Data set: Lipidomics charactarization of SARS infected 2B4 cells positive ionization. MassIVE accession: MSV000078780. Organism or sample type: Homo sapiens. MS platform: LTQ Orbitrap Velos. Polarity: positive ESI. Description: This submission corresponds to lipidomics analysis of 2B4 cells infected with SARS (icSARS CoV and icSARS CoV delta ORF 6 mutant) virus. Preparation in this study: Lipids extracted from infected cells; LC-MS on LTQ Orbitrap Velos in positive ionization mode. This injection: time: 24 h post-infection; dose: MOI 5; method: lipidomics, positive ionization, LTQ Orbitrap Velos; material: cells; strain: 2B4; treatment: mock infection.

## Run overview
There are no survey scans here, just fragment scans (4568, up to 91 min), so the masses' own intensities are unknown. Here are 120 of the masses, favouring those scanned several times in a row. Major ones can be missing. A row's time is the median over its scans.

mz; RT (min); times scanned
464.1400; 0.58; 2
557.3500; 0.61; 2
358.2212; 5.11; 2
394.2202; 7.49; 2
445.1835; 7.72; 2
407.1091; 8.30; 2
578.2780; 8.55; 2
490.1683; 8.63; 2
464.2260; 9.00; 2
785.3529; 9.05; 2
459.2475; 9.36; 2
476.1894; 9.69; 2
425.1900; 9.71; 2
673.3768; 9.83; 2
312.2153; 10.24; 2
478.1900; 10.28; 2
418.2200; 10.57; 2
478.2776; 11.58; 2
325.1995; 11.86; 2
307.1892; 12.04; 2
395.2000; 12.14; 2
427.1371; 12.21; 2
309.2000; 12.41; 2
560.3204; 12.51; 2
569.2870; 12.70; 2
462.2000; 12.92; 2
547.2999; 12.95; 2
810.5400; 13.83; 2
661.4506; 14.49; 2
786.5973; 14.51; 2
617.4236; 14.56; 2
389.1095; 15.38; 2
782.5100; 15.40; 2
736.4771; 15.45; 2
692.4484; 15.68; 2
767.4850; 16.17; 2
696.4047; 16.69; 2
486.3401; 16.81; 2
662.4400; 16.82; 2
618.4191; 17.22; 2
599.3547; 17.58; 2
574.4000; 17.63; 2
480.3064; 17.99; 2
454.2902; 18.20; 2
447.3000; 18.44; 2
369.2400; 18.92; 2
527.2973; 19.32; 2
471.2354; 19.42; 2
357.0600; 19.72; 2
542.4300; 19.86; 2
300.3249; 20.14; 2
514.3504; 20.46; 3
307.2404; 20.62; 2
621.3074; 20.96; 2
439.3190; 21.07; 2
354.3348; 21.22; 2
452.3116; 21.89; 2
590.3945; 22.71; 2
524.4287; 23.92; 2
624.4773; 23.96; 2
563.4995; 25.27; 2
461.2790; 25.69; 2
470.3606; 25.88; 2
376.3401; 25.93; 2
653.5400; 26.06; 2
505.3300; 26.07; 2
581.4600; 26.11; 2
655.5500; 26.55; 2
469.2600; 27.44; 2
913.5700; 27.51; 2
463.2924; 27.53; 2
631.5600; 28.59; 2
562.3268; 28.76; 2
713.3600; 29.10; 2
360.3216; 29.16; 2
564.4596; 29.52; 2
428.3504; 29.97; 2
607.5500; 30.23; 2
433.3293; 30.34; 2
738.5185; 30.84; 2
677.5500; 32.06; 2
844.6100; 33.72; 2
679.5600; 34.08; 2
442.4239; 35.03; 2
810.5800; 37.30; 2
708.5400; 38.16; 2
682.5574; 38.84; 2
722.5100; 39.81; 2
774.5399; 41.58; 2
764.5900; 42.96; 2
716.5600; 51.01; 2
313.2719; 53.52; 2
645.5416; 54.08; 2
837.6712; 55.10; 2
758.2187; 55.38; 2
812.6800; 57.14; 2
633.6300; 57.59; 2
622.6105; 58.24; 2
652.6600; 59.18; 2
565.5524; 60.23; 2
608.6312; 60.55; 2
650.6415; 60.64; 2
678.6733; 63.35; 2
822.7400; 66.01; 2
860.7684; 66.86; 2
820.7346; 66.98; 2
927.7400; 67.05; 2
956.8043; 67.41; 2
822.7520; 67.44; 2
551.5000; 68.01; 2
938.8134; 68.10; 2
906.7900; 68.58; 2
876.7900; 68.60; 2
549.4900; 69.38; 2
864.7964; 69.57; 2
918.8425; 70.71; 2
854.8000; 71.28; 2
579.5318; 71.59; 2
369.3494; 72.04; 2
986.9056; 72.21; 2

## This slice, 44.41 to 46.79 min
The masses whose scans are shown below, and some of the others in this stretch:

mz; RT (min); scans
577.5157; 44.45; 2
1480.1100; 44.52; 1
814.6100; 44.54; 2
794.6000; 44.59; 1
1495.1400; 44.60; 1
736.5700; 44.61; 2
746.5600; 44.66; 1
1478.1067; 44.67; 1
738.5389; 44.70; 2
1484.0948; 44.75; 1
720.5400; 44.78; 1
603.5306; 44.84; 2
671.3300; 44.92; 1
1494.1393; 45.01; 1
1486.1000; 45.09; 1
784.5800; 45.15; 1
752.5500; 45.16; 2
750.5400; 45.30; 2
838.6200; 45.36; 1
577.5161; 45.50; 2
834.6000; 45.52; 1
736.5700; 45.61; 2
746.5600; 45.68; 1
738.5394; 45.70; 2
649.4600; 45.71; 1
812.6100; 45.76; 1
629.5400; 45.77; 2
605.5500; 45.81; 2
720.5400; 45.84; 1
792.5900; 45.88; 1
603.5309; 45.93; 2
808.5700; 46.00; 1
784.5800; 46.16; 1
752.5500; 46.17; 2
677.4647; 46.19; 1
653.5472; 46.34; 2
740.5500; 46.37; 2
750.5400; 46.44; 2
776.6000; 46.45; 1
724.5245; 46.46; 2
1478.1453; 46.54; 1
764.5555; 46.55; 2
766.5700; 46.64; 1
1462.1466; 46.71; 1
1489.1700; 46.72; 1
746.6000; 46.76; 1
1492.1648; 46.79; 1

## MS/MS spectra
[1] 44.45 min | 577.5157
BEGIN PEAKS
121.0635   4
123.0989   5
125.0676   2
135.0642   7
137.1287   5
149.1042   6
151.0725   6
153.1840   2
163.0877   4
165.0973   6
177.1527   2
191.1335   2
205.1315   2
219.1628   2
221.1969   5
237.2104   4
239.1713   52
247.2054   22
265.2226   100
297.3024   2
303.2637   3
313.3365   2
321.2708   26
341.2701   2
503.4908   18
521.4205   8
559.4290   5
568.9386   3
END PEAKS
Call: Ion formula C37H69O4+; adduct and structure open. This scan alone may not settle the call.

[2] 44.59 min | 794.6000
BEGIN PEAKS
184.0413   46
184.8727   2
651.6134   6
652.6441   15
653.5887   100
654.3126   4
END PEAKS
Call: Ion formula probably C46H85NO7P+. This scan alone may not settle the call.

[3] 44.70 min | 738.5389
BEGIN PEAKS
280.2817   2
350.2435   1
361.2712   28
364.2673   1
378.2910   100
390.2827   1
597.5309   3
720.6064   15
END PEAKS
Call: Ion formula probably C42H77NO7P+. This scan alone may not settle the call.
Peak assignments: 361.2712 = C23H37O3+

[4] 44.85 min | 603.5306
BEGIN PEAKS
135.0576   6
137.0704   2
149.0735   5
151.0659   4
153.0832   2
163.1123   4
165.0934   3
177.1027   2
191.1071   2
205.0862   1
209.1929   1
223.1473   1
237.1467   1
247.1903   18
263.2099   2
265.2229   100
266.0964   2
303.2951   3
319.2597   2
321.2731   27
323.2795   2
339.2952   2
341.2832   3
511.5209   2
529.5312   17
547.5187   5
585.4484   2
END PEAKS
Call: Ion formula C39H71O4+; adduct and structure open. This scan alone may not settle the call. Some main peaks are unassigned, so the spectrum may be mixed.

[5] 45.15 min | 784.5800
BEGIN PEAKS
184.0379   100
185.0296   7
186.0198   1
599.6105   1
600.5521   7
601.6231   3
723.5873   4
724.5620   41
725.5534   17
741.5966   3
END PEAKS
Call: Ion formula probably C44H83NO8P+.
Peak assignments: 724.5620 = C42H79NO6P+ (loss of C2H4O2) | 600.5521 = C36H74NO5+ (loss of C8H9O3P) | 184.0379 = C11H6NO2+

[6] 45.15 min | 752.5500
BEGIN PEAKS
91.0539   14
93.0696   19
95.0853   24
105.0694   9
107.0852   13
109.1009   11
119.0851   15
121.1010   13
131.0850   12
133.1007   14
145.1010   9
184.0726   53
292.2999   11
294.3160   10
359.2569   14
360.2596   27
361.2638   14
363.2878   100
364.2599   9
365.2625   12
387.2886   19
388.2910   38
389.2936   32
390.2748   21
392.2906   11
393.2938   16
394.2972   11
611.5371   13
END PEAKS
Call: By mass alone: 145.1010 C11H13+, 133.1007 C10H13+, 131.0850 C10H11+, 121.1010 C9H13+, 119.0851 C9H11+, 109.1009 C8H13+, 107.0852 C8H11+, 105.0694 C8H9+, 95.0853 C7H11+, 93.0696 C7H9+, 91.0539 C7H7+. No confident formula. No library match.

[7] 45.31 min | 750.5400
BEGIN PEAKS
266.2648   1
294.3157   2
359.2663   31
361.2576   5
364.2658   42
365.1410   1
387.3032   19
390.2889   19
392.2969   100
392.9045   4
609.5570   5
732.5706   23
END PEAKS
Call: Ion formula probably C43H77NO7P+.

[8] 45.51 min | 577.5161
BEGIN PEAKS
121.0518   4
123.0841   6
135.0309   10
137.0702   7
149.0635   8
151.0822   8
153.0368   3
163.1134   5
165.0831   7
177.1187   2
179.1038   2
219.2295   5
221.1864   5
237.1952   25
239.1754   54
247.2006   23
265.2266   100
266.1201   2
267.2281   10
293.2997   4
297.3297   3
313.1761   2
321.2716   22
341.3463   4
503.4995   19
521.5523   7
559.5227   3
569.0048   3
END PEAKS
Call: Ion formula C37H69O4+; adduct and structure open. This scan alone may not settle the call.

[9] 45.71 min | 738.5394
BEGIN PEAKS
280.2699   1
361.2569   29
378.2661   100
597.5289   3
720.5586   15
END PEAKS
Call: Ion formula probably C42H77NO7P+. This scan alone may not settle the call.

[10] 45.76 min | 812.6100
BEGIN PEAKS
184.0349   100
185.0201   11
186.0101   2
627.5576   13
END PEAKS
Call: Ion formula probably C46H87NO8P+. This scan alone may not settle the call.

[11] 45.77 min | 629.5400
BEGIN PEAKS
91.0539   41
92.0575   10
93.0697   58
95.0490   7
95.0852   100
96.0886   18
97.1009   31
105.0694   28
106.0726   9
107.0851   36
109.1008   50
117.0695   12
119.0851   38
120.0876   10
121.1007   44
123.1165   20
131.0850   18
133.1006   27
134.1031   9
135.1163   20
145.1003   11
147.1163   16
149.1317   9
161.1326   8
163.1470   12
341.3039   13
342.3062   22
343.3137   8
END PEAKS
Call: Candidate ion formulas, none certain: C40H73N2OS+, score 0.71; C41H74O2P+, score 0.11. Top candidate: [M+H]+ of C40H72N2OS. If C40H73N2OS+: fragments: 343.3137 C20H43N2S+, 163.1470 C12H19+, 161.1326 C12H17+, 149.1317 C11H17+, 147.1163 C11H15+, 145.1003 C11H13+, 135.1163 C10H15+, 133.1006 C10H13+, 131.0850 C10H11+, 123.1165 C9H15+, 121.1007 C9H13+, 119.0851 C9H11+, 117.0695 C9H9+, 109.1008 C8H13+, 107.0851 C8H11+, 105.0694 C8H9+, 97.1009 C7H13+, 95.0852 C7H11+, 95.0490 C6H7O+, 93.0697 C7H9+, 91.0539 C7H7+. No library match.

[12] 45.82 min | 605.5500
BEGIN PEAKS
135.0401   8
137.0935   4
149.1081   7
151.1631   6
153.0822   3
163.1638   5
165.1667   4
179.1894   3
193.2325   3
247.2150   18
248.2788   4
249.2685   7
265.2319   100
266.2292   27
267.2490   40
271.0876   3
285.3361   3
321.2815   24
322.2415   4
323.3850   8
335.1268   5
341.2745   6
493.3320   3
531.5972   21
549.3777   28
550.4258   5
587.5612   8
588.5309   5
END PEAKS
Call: Ion formula C39H73O4+; adduct and structure open. This scan alone may not settle the call.

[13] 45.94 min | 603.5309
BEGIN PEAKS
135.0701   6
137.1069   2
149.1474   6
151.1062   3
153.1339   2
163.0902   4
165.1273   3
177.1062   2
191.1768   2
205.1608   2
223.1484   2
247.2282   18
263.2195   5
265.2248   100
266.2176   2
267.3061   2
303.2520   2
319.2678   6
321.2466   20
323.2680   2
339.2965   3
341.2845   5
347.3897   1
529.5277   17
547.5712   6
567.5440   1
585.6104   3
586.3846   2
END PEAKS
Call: Ion formula C39H71O4+; adduct and structure open. This scan alone may not settle the call. Some main peaks are unassigned, so the spectrum may be mixed.

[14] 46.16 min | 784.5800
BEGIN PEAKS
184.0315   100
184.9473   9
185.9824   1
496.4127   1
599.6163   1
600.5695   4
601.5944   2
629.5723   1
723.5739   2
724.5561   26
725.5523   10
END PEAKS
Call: Ion formula probably C44H83NO8P+. This scan alone may not settle the call.

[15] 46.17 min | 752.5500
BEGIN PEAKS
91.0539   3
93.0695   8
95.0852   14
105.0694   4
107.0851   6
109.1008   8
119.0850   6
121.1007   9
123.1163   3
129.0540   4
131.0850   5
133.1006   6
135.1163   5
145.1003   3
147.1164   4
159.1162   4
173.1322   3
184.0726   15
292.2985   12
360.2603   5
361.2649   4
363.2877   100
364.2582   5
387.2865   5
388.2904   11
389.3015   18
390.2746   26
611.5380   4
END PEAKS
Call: By mass alone: 135.1163 C10H15+, 133.1006 C10H13+, 131.0850 C10H11+, 121.1007 C9H13+, 119.0850 C9H11+, 109.1008 C8H13+, 107.0851 C8H11+, 95.0852 C7H11+, 93.0695 C7H9+. No confident formula. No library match.

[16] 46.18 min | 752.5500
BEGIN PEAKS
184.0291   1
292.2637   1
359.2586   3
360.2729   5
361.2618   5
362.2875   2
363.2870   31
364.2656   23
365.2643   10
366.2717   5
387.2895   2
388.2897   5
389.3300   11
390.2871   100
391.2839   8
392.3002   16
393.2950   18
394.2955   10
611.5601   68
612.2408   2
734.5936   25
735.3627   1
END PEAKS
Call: No confident formula. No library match.

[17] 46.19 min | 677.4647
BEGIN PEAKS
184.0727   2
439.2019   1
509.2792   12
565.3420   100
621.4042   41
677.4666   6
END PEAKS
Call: Ion formula probably C43H66O4P+.
Peak assignments: 677.4666 = precursor | 621.4042 = C39H58O4P+ (loss of C4H8) | 565.3420 = C35H50O4P+ (loss of C8H16) | 509.2792 = C31H42O4P+ (loss of C12H24)

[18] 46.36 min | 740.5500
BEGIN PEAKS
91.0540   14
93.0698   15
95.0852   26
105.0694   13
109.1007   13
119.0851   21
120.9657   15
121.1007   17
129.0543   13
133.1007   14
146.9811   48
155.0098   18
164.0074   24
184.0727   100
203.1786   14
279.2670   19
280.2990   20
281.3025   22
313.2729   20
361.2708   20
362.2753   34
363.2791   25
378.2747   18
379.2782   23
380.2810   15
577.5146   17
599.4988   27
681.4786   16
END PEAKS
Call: Precursor loses C3H9N to 681.4786. By mass alone: 133.1007 C10H13+, 129.0543 C6H9O3+, 121.1007 C9H13+, 119.0851 C9H11+, 109.1007 C8H13+, 105.0694 C8H9+, 95.0852 C7H11+, 93.0698 C7H9+, 91.0540 C7H7+. No confident formula. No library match.

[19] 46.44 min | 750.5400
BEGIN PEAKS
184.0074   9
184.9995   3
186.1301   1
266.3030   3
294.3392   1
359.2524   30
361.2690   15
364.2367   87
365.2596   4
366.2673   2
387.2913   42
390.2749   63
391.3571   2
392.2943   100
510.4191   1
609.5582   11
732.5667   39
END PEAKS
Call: Ion formula probably C43H77NO7P+. Class: Glycerophospholipids.
Peak assignments: 609.5582 = C42H73O2+ (loss of CH4NO5P) | 392.2943 = C27H38NO+ | 390.2749 = C20H41NO4P+ | 387.2913 = C28H37N+•

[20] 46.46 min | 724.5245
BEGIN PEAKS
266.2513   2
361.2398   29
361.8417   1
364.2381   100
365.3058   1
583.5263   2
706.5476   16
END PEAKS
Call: Ion formula probably C41H75NO7P+. Class: Glycerophospholipids. This scan alone may not settle the call.
Peak assignments: 361.2398 = C25H31NO+•

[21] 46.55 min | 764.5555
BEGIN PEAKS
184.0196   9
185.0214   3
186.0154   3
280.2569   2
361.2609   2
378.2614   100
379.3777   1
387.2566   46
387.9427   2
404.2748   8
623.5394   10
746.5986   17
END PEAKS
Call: Ion formula probably C44H79NO7P+.
Peak assignments: 623.5394 = C42H71O3+ (loss of C2H8NO4P) | 378.2614 = C22H36NO4+

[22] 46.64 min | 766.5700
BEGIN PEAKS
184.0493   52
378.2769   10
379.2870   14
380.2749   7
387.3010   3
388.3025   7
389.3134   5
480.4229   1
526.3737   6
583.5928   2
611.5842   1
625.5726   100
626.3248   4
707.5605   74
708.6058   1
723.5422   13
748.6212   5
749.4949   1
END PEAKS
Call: Ion formula C44H81NO7P+; adduct and structure open. This scan alone may not settle the call.
Peak assignments: 707.5605 = C42H78NO5P+• | 379.2870 = C26H37NO+•

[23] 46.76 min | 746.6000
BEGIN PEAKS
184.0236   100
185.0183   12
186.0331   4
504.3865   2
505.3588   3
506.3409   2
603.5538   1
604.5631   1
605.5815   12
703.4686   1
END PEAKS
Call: Ion formula probably C42H85NO7P+. This scan alone may not settle the call.

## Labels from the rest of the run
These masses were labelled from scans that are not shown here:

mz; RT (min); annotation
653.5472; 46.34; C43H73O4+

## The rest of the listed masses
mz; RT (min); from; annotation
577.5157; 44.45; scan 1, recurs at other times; probably C37H69O4+ (perhaps background, or a peak's tail)
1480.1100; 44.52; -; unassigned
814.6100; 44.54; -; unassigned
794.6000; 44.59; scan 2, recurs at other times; tentatively C46H85NO7P+ (perhaps background, or a peak's tail)
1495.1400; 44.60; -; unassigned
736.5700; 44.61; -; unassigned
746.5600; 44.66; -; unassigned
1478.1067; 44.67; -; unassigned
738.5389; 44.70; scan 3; tentatively C42H77NO7P+
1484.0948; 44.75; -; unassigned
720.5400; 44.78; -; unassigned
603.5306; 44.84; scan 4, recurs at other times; probably C39H71O4+ (the spectrum may be mixed) (perhaps background, or a peak's tail)
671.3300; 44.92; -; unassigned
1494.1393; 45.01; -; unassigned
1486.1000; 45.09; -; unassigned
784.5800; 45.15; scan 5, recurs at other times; tentatively C44H83NO8P+ (perhaps background, or a peak's tail)
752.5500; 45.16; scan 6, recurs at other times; unassigned (perhaps background, or a peak's tail)
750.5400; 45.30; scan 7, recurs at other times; tentatively C43H77NO7P+ (perhaps background, or a peak's tail)
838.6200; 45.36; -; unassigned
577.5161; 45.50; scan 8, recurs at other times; probably C37H69O4+ (perhaps background, or a peak's tail)
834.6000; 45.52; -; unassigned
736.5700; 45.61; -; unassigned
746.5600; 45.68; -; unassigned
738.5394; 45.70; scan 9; tentatively C42H77NO7P+
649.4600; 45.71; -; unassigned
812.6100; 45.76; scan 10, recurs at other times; tentatively C46H87NO8P+ (perhaps background, or a peak's tail)
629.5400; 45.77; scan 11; unassigned
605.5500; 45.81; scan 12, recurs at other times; probably C39H73O4+ (perhaps background, or a peak's tail)
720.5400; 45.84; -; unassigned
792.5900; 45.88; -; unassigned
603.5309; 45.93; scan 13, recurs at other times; probably C39H71O4+ (the spectrum may be mixed) (perhaps background, or a peak's tail)
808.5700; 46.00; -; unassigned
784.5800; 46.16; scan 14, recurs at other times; tentatively C44H83NO8P+ (perhaps background, or a peak's tail)
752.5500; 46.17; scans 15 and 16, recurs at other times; unassigned (perhaps background, or a peak's tail)
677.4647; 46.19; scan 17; tentatively C43H66O4P+
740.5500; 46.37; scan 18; unassigned
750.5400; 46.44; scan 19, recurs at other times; tentatively C43H77NO7P+ (perhaps background, or a peak's tail)
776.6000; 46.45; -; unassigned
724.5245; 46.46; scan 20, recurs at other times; tentatively C41H75NO7P+ (perhaps background, or a peak's tail)
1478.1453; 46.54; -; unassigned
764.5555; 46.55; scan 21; tentatively C44H79NO7P+
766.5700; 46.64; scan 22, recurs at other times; probably C44H81NO7P+ (perhaps background, or a peak's tail)
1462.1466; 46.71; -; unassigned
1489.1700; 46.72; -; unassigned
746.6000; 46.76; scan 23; tentatively C42H85NO7P+
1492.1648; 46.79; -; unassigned